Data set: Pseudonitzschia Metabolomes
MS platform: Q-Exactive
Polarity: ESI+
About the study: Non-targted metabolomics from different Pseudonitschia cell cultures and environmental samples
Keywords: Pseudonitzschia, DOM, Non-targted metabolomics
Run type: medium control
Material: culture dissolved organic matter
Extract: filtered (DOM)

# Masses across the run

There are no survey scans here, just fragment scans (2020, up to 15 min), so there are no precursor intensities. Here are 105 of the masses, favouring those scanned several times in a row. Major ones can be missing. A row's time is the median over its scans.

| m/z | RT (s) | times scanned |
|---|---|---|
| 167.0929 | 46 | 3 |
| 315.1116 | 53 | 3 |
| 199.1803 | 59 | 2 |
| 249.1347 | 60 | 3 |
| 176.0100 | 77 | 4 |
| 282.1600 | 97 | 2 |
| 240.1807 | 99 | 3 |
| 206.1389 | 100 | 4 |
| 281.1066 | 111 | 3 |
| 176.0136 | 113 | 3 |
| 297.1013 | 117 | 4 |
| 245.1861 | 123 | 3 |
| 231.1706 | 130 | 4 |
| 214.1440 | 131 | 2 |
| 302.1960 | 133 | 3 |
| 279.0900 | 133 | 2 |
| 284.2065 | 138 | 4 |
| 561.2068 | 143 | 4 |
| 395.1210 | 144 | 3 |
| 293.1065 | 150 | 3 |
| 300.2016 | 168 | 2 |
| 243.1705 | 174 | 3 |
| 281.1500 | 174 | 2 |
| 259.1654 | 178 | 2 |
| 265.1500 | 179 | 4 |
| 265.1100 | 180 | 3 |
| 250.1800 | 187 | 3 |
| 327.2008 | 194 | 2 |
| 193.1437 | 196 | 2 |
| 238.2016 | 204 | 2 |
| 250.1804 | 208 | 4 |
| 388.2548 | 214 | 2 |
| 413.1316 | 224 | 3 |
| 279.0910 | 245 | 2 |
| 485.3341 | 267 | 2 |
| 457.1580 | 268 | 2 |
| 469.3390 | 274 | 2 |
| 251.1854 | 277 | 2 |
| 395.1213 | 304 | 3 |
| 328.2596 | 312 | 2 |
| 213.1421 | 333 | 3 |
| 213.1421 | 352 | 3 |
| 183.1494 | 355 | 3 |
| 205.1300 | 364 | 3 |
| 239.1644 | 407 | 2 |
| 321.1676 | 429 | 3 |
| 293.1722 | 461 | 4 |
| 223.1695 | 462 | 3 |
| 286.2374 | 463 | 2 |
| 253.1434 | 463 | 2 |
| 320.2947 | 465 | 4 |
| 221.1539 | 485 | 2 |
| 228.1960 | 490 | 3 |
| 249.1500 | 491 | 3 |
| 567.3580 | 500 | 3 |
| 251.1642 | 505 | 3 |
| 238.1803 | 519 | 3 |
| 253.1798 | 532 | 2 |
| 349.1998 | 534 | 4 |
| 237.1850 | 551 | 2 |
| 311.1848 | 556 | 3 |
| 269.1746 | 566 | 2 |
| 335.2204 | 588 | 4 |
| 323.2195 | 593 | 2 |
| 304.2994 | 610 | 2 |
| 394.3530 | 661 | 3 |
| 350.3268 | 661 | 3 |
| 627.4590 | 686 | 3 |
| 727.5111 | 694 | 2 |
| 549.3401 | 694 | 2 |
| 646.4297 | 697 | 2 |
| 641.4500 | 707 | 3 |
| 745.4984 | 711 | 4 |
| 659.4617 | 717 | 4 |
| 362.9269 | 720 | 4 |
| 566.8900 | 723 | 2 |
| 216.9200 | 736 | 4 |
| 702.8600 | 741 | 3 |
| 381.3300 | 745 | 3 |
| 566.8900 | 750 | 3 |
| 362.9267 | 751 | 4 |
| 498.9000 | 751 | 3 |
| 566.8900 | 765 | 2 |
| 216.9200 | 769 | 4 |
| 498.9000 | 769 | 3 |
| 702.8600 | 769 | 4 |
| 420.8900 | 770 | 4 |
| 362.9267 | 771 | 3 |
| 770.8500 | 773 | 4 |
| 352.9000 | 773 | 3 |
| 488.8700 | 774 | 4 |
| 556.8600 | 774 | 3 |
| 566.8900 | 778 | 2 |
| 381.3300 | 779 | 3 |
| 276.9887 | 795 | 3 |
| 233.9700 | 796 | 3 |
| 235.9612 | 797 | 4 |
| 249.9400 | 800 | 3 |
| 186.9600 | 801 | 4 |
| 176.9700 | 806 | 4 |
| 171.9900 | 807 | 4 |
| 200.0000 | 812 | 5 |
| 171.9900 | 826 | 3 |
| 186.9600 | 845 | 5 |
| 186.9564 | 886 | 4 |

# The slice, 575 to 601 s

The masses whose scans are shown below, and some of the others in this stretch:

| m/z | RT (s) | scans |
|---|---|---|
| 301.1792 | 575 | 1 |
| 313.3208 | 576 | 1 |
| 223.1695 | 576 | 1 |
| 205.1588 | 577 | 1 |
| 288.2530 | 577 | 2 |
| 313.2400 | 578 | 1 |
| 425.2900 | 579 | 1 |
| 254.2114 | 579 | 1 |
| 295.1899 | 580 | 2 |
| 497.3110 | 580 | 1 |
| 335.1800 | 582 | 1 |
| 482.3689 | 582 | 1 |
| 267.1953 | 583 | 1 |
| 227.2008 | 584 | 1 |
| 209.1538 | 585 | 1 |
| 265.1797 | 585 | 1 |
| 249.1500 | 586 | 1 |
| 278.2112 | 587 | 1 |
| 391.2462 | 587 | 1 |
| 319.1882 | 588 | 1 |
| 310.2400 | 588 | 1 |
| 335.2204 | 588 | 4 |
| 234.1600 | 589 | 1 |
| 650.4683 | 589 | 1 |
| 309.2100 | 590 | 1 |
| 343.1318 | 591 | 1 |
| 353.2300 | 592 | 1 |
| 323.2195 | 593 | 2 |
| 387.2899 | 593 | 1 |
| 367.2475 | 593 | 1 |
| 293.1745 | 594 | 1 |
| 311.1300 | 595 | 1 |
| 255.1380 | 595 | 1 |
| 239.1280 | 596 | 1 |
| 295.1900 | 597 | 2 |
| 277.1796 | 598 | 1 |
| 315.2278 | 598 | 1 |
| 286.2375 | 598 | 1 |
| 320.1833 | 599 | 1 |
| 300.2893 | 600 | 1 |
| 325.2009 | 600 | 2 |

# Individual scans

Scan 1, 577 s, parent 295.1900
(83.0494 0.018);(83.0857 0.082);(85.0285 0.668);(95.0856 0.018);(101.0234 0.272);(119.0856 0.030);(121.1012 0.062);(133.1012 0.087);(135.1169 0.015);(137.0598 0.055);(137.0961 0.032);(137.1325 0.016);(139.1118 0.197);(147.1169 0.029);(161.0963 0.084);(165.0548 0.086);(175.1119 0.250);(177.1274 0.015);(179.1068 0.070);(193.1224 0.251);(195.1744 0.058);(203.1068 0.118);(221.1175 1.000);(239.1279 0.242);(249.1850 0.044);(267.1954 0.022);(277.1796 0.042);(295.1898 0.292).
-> Ion C17H27O4+, likely [M+H]+ of C17H26O4; structure open.
Peak formulas, by exact mass:
  83.0857 C6H11+
  85.0285 C4H5O2+
  101.0234 C4H5O3+ (loss of C13H22O)
  121.1012 C9H13+ (loss of C8H14O4)
  133.1012 C10H13+ (loss of C7H14O4)
  137.0598 C8H9O2+ (loss of C9H18O2)
  139.1118 C9H15O+ (loss of C8H12O3)
  161.0963 C11H13O+ (loss of C6H14O3)
  165.0548 C9H9O3+ (loss of C8H18O)
  175.1119 C12H15O+ (loss of C5H12O3)
  179.1068 C11H15O2+ (loss of C6H12O2)
  193.1224 C12H17O2+ (loss of C5H10O2)
  195.1744 C13H23O+ (loss of C4H4O3)
  221.1175 C13H17O3+ (loss of C4H10O)
  239.1279 C13H19O4+ (loss of C4H8)
  249.1850 C16H25O2+ (loss of CH2O2)
  277.1796 C17H25O3+ (loss of H2O)
  295.1898 precursor

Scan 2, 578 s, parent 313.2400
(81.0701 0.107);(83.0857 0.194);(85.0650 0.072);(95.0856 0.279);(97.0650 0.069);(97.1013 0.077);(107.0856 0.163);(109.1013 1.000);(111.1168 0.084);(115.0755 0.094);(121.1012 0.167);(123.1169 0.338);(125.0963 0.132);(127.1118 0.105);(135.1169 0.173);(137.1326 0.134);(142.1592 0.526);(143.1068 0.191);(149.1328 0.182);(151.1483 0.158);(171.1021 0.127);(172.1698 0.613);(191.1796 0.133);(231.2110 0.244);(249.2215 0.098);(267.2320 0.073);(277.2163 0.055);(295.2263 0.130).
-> Fragments with one fitting formula: 151.1483 C11H19+, 149.1328 C11H17+, 142.1592 C9H20N+, 137.1326 C10H17+, 135.1169 C10H15+, 123.1169 C9H15+, 121.1012 C9H13+, 111.1168 C8H15+, 109.1013 C8H13+, 107.0856 C8H11+, 97.1013 C7H13+, 97.0650 C6H9O+, 95.0856 C7H11+, 85.0650 C5H9O+, 83.0857 C6H11+, 81.0701 C6H9+.

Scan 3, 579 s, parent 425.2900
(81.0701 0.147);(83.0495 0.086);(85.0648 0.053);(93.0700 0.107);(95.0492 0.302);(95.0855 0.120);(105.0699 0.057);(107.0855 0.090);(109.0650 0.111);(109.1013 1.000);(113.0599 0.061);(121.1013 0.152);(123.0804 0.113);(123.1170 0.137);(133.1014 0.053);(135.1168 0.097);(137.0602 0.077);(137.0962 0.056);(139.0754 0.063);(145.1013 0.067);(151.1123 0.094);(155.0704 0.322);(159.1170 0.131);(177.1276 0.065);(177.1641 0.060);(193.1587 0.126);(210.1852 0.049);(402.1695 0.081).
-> Ion formula C24H41O6+; adduct and structure open.
Peak formulas, by exact mass:
  81.0701 C6H9+
  83.0495 C5H7O+
  85.0648 C5H9O+
  93.0700 C7H9+
  95.0492 C6H7O+
  95.0855 C7H11+
  105.0699 C8H9+
  107.0855 C8H11+
  109.0650 C7H9O+
  109.1013 C8H13+
  113.0599 C6H9O2+
  121.1013 C9H13+
  123.0804 C8H11O+
  123.1170 C9H15+
  133.1014 C10H13+
  135.1168 C10H15+
  137.0602 C8H9O2+
  137.0962 C9H13O+
  139.0754 C8H11O2+
  145.1013 C11H13+
  151.1123 C10H15O+
  155.0704 C8H11O3+
  159.1170 C12H15+
  177.1276 C12H17O+
  177.1641 C13H21+
  193.1587 C13H21O+

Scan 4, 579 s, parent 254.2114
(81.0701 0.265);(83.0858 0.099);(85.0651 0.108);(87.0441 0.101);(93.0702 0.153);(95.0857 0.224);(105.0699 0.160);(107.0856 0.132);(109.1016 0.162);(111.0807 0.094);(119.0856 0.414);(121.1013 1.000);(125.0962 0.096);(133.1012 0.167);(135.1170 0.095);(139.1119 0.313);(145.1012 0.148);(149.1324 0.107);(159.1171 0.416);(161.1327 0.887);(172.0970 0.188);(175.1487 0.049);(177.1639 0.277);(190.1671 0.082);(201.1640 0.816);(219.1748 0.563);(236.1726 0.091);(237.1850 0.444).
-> Ion formula C15H28NO2+; adduct and structure open.
Peak formulas, by exact mass:
  81.0701 C6H9+ (loss of C9H19NO2)
  83.0858 C6H11+ (loss of C9H17NO2)
  85.0651 C5H9O+ (loss of C10H19NO)
  87.0441 C4H7O2+ (loss of C11H21N)
  93.0702 C7H9+ (loss of C8H19NO2)
  95.0857 C7H11+ (loss of C8H17NO2)
  105.0699 C8H9+
  107.0856 C8H11+ (loss of C7H17NO2)
  109.1016 C8H13+ (loss of C7H15NO2)
  111.0807 C7H11O+ (loss of C8H17NO)
  119.0856 C9H11+
  121.1013 C9H13+ (loss of C6H15NO2)
  125.0962 C8H13O+ (loss of C7H15NO)
  133.1012 C10H13+
  135.1170 C10H15+ (loss of C5H13NO2)
  139.1119 C9H15O+ (loss of C6H13NO)
  149.1324 C11H17+ (loss of C4H11NO2)
  159.1171 C12H15+
  161.1327 C12H17+
  175.1487 C13H19+
  177.1639 C13H21+ (loss of C2H7NO2)
  201.1640 C15H21+ (loss of 2 H2O + NH3)
  219.1748 C15H23O+ (loss of H2O + NH3)
  237.1850 C15H25O2+ (loss of NH3)

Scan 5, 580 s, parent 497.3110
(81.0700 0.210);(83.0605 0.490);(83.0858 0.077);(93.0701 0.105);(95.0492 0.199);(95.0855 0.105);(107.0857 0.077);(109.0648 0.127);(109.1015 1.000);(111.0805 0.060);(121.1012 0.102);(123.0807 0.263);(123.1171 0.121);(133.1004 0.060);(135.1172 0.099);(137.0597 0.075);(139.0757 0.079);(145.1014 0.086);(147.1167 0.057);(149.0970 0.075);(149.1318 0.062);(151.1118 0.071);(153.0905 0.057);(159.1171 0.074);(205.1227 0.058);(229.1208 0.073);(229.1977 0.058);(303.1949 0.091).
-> Tentative composition C27H45O8+.
Peak formulas, by exact mass:
  81.0700 C6H9+
  83.0858 C6H11+
  93.0701 C7H9+
  95.0492 C6H7O+
  95.0855 C7H11+
  107.0857 C8H11+
  109.0648 C7H9O+
  109.1015 C8H13+
  111.0805 C7H11O+
  121.1012 C9H13+
  123.0807 C8H11O+
  123.1171 C9H15+
  133.1004 C10H13+
  135.1172 C10H15+
  137.0597 C8H9O2+
  139.0757 C8H11O2+
  145.1014 C11H13+
  147.1167 C11H15+
  149.0970 C10H13O+
  149.1318 C11H17+
  151.1118 C10H15O+
  153.0905 C9H13O2+
  159.1171 C12H15+
  205.1227 C13H17O2+
  303.1949 C19H27O3+ (loss of C8H18O5)

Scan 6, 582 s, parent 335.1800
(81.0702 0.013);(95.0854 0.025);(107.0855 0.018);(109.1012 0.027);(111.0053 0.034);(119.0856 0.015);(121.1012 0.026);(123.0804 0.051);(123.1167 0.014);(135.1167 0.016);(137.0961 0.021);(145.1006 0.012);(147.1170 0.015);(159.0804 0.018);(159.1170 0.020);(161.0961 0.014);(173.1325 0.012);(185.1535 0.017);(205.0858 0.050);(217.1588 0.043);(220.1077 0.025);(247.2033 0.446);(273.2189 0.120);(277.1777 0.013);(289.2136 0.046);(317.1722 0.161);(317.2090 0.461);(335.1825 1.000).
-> Fragments with one fitting formula: 123.0804 C8H11O+, 121.1012 C9H13+, 109.1012 C8H13+, 95.0854 C7H11+.

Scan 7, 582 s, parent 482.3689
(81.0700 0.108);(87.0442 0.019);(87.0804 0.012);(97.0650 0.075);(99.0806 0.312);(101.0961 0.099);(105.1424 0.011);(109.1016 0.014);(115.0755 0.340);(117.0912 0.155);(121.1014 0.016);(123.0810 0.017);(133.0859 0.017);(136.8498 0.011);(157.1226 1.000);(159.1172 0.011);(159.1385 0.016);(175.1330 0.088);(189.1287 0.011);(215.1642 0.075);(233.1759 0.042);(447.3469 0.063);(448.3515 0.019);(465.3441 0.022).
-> Ion C24H52NO8+, likely [M+NH4]+ of C24H48O8; structure open.
Structure candidates for C24H48O8 [M+NH4]+, most likely first:
  C=CCOCC(C)OCC(C)OCC(C)OCC(C)OCC(C)OCC(C)OCC(C)O (in silico), p=0.16
  1,5,9,13,17,21,25,29-octaoxacyclodotriacontane, C1COCCCOCCCOCCCOCCCOCCCOCCCOCCCOC1, p=0.05
  CCC(C)(C)C(=O)OCCCOCCCOCCCOCCCOCCCOCCCO, p=0.05
  not listed, p=0.74
Peak formulas, by exact mass:
  81.0700 C6H9+
  97.0650 C6H9O+
  99.0806 C6H11O+
  101.0961 C6H13O+
  115.0755 C6H11O2+
  117.0912 C6H13O2+
  157.1226 C9H17O2+
  175.1330 C9H19O3+
  215.1642 C12H23O3+
  233.1759 C12H25O4+

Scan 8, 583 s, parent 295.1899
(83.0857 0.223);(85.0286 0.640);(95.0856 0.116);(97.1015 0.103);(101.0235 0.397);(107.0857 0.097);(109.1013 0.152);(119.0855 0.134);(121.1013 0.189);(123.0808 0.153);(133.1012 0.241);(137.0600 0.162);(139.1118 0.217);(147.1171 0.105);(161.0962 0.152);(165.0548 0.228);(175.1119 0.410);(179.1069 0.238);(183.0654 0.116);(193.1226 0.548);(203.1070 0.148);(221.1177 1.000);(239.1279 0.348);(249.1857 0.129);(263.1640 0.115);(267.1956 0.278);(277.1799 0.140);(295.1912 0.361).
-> Ion C17H27O4+, likely [M+H]+ of C17H26O4; structure open.
Peak formulas, by exact mass:
  83.0857 C6H11+
  85.0286 C4H5O2+
  95.0856 C7H11+
  97.1015 C7H13+ (loss of C10H14O4)
  101.0235 C4H5O3+ (loss of C13H22O)
  107.0857 C8H11+ (loss of C9H16O4)
  109.1013 C8H13+ (loss of C9H14O4)
  119.0855 C9H11+ (loss of C8H16O4)
  121.1013 C9H13+ (loss of C8H14O4)
  123.0808 C8H11O+ (loss of C9H16O3)
  133.1012 C10H13+ (loss of C7H14O4)
  137.0600 C8H9O2+ (loss of C9H18O2)
  139.1118 C9H15O+ (loss of C8H12O3)
  147.1171 C11H15+ (loss of C6H12O4)
  161.0962 C11H13O+ (loss of C6H14O3)
  165.0548 C9H9O3+ (loss of C8H18O)
  175.1119 C12H15O+ (loss of C5H12O3)
  179.1069 C11H15O2+ (loss of C6H12O2)
  183.0654 C9H11O4+ (loss of C8H16)
  193.1226 C12H17O2+ (loss of C5H10O2)
  221.1177 C13H17O3+ (loss of C4H10O)
  239.1279 C13H19O4+ (loss of C4H8)
  249.1857 C16H25O2+ (loss of CH2O2)
  263.1640 C16H23O3+ (loss of CH4O)
  267.1956 C16H27O3+ (loss of CO)
  277.1799 C17H25O3+ (loss of H2O)
  295.1912 precursor

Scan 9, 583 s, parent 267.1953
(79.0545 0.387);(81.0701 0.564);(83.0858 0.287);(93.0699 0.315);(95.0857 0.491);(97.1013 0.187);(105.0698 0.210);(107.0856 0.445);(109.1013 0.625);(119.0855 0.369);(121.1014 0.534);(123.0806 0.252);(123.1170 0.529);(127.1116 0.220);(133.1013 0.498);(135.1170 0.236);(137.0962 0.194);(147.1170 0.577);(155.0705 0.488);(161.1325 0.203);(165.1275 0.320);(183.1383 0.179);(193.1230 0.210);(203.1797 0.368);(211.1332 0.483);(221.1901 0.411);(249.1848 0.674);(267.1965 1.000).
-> Ion formula C16H27O3+; adduct and structure open.
Peak formulas, by exact mass:
  79.0545 C6H7+ (loss of C10H20O3)
  81.0701 C6H9+ (loss of C10H18O3)
  83.0858 C6H11+ (loss of C10H16O3)
  93.0699 C7H9+ (loss of C9H18O3)
  95.0857 C7H11+ (loss of C9H16O3)
  97.1013 C7H13+ (loss of C9H14O3)
  105.0698 C8H9+ (loss of C8H18O3)
  107.0856 C8H11+ (loss of C8H16O3)
  109.1013 C8H13+ (loss of C8H14O3)
  119.0855 C9H11+ (loss of C7H16O3)
  121.1014 C9H13+ (loss of C7H14O3)
  123.0806 C8H11O+ (loss of C8H16O2)
  123.1170 C9H15+ (loss of C7H12O3)
  127.1116 C8H15O+ (loss of C8H12O2)
  133.1013 C10H13+ (loss of C6H14O3)
  135.1170 C10H15+ (loss of C6H12O3)
  137.0962 C9H13O+ (loss of C7H14O2)
  147.1170 C11H15+ (loss of C5H12O3)
  155.0705 C8H11O3+ (loss of C8H16)
  161.1325 C12H17+ (loss of C4H10O3)
  165.1275 C11H17O+ (loss of C5H10O2)
  183.1383 C11H19O2+ (loss of C5H8O)
  193.1230 C12H17O2+ (loss of C4H10O)
  203.1797 C15H23+ (loss of CH2O2 + H2O)
  211.1332 C12H19O3+ (loss of C4H8)
  221.1901 C15H25O+ (loss of CH2O2)
  249.1848 C16H25O2+ (loss of H2O)
  267.1965 precursor

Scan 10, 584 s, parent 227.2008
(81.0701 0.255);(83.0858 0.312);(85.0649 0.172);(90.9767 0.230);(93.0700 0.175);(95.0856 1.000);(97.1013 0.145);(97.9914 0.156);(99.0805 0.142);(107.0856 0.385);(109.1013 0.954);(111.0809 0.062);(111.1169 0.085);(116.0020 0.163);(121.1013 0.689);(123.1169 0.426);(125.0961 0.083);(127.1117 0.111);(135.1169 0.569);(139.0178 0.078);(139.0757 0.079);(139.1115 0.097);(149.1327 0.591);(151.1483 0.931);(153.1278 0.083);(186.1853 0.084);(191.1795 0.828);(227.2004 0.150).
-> Ion formula C14H27O2+; adduct and structure open.
Peak formulas, by exact mass:
  81.0701 C6H9+ (loss of C8H18O2)
  83.0858 C6H11+ (loss of C8H16O2)
  85.0649 C5H9O+ (loss of C9H18O)
  93.0700 C7H9+
  95.0856 C7H11+ (loss of C7H16O2)
  97.1013 C7H13+ (loss of C7H14O2)
  99.0805 C6H11O+ (loss of C8H16O)
  107.0856 C8H11+
  109.1013 C8H13+ (loss of C6H14O2)
  111.0809 C7H11O+ (loss of C7H16O)
  111.1169 C8H15+ (loss of C6H12O2)
  121.1013 C9H13+
  123.1169 C9H15+ (loss of C5H12O2)
  125.0961 C8H13O+ (loss of C6H14O)
  127.1117 C8H15O+ (loss of C6H12O)
  139.1115 C9H15O+ (loss of C5H12O)
  149.1327 C11H17+
  151.1483 C11H19+ (loss of C3H8O2)
  153.1278 C10H17O+ (loss of C4H10O)
  191.1795 C14H23+ (loss of 2 H2O)
  227.2004 precursor

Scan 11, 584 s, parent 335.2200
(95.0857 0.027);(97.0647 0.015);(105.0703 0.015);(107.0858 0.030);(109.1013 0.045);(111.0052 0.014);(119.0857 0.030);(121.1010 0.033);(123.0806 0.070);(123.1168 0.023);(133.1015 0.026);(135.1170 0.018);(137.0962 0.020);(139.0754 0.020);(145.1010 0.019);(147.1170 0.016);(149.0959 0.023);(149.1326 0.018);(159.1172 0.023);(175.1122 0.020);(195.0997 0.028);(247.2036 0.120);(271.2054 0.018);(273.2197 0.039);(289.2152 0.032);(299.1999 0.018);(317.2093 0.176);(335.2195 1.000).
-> Ion C18H32NaO4+, likely [M+Na]+ of C18H32O4; structure open.
Peak formulas, by exact mass:
  95.0857 C7H11+
  97.0647 C6H9O+
  105.0703 C8H9+
  107.0858 C8H11+
  109.1013 C8H13+
  111.0052 C3H4NaO3+
  119.0857 C9H11+
  121.1010 C9H13+
  123.0806 C8H11O+
  123.1168 C9H15+
  133.1015 C10H13+
  135.1170 C10H15+
  137.0962 C9H13O+ (loss of C9H19NaO3)
  139.0754 C8H11O2+ (loss of C10H21NaO2)
  145.1010 C11H13+
  147.1170 C11H15+
  149.0959 C10H13O+
  149.1326 C11H17+ (loss of C7H15NaO4)
  159.1172 C12H15+
  175.1122 C12H15O+
  195.0997 C9H16NaO3+ (loss of C9H16O)
  247.2036 C15H28NaO+ (loss of C3H4O3)
  273.2197 C17H30NaO+ (loss of CH2O3)
  317.2093 C18H30NaO3+ (loss of H2O)
  335.2195 precursor

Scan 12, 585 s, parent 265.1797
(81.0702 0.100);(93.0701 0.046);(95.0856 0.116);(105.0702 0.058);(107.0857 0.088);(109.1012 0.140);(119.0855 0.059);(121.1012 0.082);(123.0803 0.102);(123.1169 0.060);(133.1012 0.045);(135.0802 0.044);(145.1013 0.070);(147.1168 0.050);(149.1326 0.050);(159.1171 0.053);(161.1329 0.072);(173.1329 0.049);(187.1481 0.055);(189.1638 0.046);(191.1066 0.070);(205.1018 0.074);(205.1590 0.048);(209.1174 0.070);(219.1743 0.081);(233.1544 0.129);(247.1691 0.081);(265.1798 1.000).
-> Ion formula C16H25O3+; adduct and structure open.
Peak formulas, by exact mass:
  81.0702 C6H9+ (loss of C10H16O3)
  93.0701 C7H9+ (loss of C9H16O3)
  95.0856 C7H11+ (loss of C9H14O3)
  105.0702 C8H9+ (loss of C8H16O3)
  107.0857 C8H11+ (loss of C8H14O3)
  109.1012 C8H13+ (loss of C8H12O3)
  119.0855 C9H11+ (loss of C7H14O3)
  121.1012 C9H13+ (loss of C7H12O3)
  123.0803 C8H11O+ (loss of C8H14O2)
  123.1169 C9H15+ (loss of C7H10O3)
  133.1012 C10H13+ (loss of C6H12O3)
  135.0802 C9H11O+ (loss of C7H14O2)
  145.1013 C11H13+ (loss of C5H12O3)
  147.1168 C11H15+ (loss of C5H10O3)
  149.1326 C11H17+ (loss of C5H8O3)
  159.1171 C12H15+ (loss of C4H10O3)
  161.1329 C12H17+ (loss of C4H8O3)
  173.1329 C13H17+ (loss of C3H8O3)
  187.1481 C14H19+ (loss of C2H6O3)
  189.1638 C14H21+ (loss of C2H4O3)
  191.1066 C12H15O2+ (loss of C4H10O)
  205.1590 C14H21O+ (loss of C2H4O2)
  209.1174 C12H17O3+ (loss of C4H8)
  219.1743 C15H23O+ (loss of CH2O2)
  233.1544 C15H21O2+ (loss of CH4O)
  247.1691 C16H23O2+ (loss of H2O)
  265.1798 precursor

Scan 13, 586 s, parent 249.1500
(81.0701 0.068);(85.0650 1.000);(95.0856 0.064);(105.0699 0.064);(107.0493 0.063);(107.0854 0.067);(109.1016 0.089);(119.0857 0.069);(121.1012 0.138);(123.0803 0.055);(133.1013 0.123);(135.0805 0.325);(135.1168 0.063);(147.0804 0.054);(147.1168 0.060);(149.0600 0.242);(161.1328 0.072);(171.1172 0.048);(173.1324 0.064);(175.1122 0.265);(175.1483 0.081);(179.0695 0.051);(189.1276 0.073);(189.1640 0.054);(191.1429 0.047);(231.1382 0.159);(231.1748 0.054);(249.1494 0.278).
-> Ion C15H21O3+, likely [M+H]+ of C15H20O3; structure open.
Peak formulas, by exact mass:
  81.0701 C6H9+ (loss of C9H12O3)
  85.0650 C5H9O+ (loss of C10H12O2)
  95.0856 C7H11+ (loss of C8H10O3)
  105.0699 C8H9+ (loss of C7H12O3)
  107.0493 C7H7O+ (loss of C8H14O2)
  107.0854 C8H11+ (loss of C7H10O3)
  109.1016 C8H13+ (loss of C7H8O3)
  119.0857 C9H11+ (loss of C6H10O3)
  121.1012 C9H13+ (loss of C6H8O3)
  123.0803 C8H11O+ (loss of C7H10O2)
  133.1013 C10H13+ (loss of C5H8O3)
  135.0805 C9H11O+ (loss of C6H10O2)
  135.1168 C10H15+ (loss of C5H6O3)
  147.0804 C10H11O+ (loss of C5H10O2)
  147.1168 C11H15+ (loss of C4H6O3)
  149.0600 C9H9O2+ (loss of C6H12O)
  161.1328 C12H17+ (loss of C3H4O3)
  171.1172 C13H15+ (loss of C2H6O3)
  173.1324 C13H17+ (loss of C2H4O3)
  175.1122 C12H15O+ (loss of C3H6O2)
  175.1483 C13H19+ (loss of C2H2O3)
  179.0695 C10H11O3+ (loss of C5H10)
  189.1276 C13H17O+ (loss of C2H4O2)
  191.1429 C13H19O+ (loss of C2H2O2)
  231.1382 C15H19O2+ (loss of H2O)
  249.1494 precursor

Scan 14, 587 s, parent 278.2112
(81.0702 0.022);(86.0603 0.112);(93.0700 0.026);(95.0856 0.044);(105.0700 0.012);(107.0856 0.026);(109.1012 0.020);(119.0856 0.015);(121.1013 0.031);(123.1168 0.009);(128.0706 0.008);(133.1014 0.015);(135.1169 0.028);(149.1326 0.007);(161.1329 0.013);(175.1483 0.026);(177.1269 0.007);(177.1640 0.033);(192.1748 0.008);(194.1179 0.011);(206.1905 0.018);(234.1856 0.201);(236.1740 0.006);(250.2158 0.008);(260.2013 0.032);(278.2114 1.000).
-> Ion formula C17H28NO2+; adduct and structure open.
Peak formulas, by exact mass:
  81.0702 C6H9+ (loss of C11H19NO2)
  86.0603 C4H8NO+ (loss of C13H20O)
  93.0700 C7H9+ (loss of C10H19NO2)
  95.0856 C7H11+ (loss of C10H17NO2)
  105.0700 C8H9+ (loss of C9H19NO2)
  107.0856 C8H11+ (loss of C9H17NO2)
  109.1012 C8H13+ (loss of C9H15NO2)
  119.0856 C9H11+ (loss of C8H17NO2)
  121.1013 C9H13+ (loss of C8H15NO2)
  123.1168 C9H15+ (loss of C8H13NO2)
  128.0706 C6H10NO2+ (loss of C11H18)
  133.1014 C10H13+ (loss of C7H15NO2)
  135.1169 C10H15+ (loss of C7H13NO2)
  161.1329 C12H17+ (loss of C5H11NO2)
  175.1483 C13H19+ (loss of C4H9NO2)
  177.1640 C13H21+ (loss of C4H7NO2)
  194.1179 C11H16NO2+ (loss of C6H12)
  206.1905 C14H24N+ (loss of C3H4O2)
  234.1856 C15H24NO+ (loss of C2H4O)
  260.2013 C17H26NO+ (loss of H2O)
  278.2114 precursor

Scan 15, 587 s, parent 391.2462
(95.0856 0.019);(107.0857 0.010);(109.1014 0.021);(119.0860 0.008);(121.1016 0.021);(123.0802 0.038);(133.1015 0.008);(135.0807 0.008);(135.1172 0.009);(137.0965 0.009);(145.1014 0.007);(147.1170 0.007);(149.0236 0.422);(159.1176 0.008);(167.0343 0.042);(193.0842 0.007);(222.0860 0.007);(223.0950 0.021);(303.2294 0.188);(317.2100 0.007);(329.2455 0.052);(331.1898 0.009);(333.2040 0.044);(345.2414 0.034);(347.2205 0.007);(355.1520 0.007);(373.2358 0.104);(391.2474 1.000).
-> Ion C21H36NaO5+, likely [M+Na]+ of C21H36O5; structure open.
Peak formulas, by exact mass:
  95.0856 C7H11+
  109.1014 C8H13+
  121.1016 C9H13+
  123.0802 C8H11O+
  149.0236 C8H5O3+
  167.0343 C8H7O4+
  223.0950 C10H16NaO4+ (loss of C11H20O)
  303.2294 C18H32NaO2+ (loss of C3H4O3)
  329.2455 C20H34NaO2+ (loss of CH2O3)
  333.2040 C18H30NaO4+ (loss of C3H6O)
  345.2414 C20H34NaO3+ (loss of CH2O2)
  373.2358 C21H34NaO4+ (loss of H2O)
  391.2474 precursor

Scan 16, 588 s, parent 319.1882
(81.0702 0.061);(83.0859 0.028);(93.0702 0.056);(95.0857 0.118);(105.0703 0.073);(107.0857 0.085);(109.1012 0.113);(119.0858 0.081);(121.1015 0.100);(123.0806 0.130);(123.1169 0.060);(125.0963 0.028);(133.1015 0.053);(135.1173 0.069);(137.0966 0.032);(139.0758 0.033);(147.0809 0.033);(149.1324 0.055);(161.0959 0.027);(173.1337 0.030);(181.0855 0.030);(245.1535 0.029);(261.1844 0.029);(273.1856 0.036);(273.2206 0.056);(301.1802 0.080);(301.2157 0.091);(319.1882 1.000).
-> Tentative formulas, best first: C17H28NaO4+ 0.20. Fragments with one fitting formula: 149.1324 C11H17+, 139.0758 C8H11O2+, 137.0966 C9H13O+, 135.1173 C10H15+, 133.1015 C10H13+, 125.0963 C8H13O+, 123.1169 C9H15+, 123.0806 C8H11O+, 121.1015 C9H13+, 119.0858 C9H11+, 109.1012 C8H13+, 107.0857 C8H11+, 105.0703 C8H9+, 95.0857 C7H11+, 93.0702 C7H9+, 83.0859 C6H11+, 81.0702 C6H9+.

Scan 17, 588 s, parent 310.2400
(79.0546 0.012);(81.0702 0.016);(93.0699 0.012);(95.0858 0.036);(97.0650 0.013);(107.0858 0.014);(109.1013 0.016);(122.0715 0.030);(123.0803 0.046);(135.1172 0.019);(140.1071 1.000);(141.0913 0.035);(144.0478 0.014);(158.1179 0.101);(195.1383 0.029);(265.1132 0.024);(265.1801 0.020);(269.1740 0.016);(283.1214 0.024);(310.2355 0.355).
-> No annotation.

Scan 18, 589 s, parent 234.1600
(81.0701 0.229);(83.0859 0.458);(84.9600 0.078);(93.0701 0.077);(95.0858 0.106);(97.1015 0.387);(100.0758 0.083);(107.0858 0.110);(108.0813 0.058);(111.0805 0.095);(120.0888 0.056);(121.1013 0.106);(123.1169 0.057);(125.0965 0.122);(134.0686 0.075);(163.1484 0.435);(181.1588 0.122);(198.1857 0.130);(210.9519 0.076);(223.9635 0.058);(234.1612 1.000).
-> Tentative formulas, best first: C13H20N3O+ 0.42. Fragments with one fitting formula: 163.1484 C12H19+, 125.0965 C8H13O+, 123.1169 C9H15+, 121.1013 C9H13+, 111.0805 C7H11O+, 108.0813 C7H10N+, 107.0858 C8H11+, 100.0758 C5H10NO+, 97.1015 C7H13+, 95.0858 C7H11+, 93.0701 C7H9+, 83.0859 C6H11+, 81.0701 C6H9+.

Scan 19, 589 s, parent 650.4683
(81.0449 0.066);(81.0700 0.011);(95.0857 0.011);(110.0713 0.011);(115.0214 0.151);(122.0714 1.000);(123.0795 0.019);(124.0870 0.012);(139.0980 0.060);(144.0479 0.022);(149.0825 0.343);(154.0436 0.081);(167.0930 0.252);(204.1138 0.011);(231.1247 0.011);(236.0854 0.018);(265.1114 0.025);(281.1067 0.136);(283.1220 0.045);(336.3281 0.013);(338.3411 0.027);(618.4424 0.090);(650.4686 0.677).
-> Fragments with one fitting formula: 167.0930 C7H11N4O+, 149.0825 C7H9N4+, 139.0980 C6H11N4+, 122.0714 C6H8N3+, 81.0449 C4H5N2+.

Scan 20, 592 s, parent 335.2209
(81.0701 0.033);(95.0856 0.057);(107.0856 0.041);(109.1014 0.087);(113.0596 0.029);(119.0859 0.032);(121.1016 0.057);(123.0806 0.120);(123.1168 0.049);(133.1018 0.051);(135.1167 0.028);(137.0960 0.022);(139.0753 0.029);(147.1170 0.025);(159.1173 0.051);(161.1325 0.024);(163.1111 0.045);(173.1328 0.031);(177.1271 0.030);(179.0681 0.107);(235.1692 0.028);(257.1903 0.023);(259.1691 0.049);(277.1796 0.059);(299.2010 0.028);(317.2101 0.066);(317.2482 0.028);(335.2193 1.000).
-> Losses from the precursor: H2O to 317.2101, 2 H2O to 299.2010. Fragments with one fitting formula: 173.1328 C13H17+, 161.1325 C12H17+, 159.1173 C12H15+, 147.1170 C11H15+, 137.0960 C9H13O+, 135.1167 C10H15+, 133.1018 C10H13+, 123.1168 C9H15+, 123.0806 C8H11O+, 121.1016 C9H13+, 119.0859 C9H11+, 113.0596 C6H9O2+, 109.1014 C8H13+, 107.0856 C8H11+, 95.0856 C7H11+, 81.0701 C6H9+.

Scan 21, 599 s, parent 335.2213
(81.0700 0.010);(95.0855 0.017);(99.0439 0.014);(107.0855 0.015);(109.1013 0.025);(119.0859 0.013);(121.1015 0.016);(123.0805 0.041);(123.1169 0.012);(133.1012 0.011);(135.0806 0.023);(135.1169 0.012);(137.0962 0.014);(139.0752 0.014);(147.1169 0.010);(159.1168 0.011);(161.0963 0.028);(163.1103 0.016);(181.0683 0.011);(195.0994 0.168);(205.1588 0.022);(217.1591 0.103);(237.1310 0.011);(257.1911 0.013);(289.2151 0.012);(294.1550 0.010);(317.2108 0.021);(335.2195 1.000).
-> Losses from the precursor: H2O to 317.2108. Fragments with one fitting formula: 159.1168 C12H15+, 147.1169 C11H15+, 137.0962 C9H13O+, 135.1169 C10H15+, 135.0806 C9H11O+, 133.1012 C10H13+, 123.1169 C9H15+, 123.0805 C8H11O+, 121.1015 C9H13+, 119.0859 C9H11+, 109.1013 C8H13+, 107.0855 C8H11+, 99.0439 C5H7O2+, 95.0855 C7H11+, 81.0700 C6H9+.

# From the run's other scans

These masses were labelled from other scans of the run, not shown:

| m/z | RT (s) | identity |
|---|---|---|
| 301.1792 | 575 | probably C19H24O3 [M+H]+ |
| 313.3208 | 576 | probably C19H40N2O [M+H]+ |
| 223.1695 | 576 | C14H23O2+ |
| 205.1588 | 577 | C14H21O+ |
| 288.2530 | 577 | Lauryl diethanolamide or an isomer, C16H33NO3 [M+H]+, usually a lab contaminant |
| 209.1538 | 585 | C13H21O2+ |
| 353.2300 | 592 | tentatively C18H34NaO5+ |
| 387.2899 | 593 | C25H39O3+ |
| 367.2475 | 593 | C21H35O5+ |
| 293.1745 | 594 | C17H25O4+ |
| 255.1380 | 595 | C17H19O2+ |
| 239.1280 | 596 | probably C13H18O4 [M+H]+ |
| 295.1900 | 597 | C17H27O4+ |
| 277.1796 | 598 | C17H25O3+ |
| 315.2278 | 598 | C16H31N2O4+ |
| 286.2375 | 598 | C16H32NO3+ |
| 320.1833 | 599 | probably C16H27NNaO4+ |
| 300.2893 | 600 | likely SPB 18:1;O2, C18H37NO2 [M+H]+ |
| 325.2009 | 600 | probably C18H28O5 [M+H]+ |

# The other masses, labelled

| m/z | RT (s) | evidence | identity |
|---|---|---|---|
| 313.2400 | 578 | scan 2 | unknown |
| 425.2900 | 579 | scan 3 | C24H41O6+ |
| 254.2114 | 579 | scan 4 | C15H28NO2+ |
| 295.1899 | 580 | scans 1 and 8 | probably C17H26O4 [M+H]+ |
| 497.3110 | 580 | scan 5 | tentatively C27H45O8+ |
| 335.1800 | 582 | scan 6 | unknown |
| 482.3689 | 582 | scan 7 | probably C24H48O8 [M+NH4]+ |
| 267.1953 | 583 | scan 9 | C16H27O3+ |
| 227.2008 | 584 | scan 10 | C14H27O2+ |
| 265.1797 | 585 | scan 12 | C16H25O3+ |
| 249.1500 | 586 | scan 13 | probably C15H20O3 [M+H]+ |
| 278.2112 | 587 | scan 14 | C17H28NO2+ |
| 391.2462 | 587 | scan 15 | probably C21H36O5 [M+Na]+ |
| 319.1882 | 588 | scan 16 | unknown |
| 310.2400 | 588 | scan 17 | unknown |
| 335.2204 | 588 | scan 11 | probably C18H32O4 [M+Na]+ |
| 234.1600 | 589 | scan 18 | unknown |
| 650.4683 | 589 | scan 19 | unknown |
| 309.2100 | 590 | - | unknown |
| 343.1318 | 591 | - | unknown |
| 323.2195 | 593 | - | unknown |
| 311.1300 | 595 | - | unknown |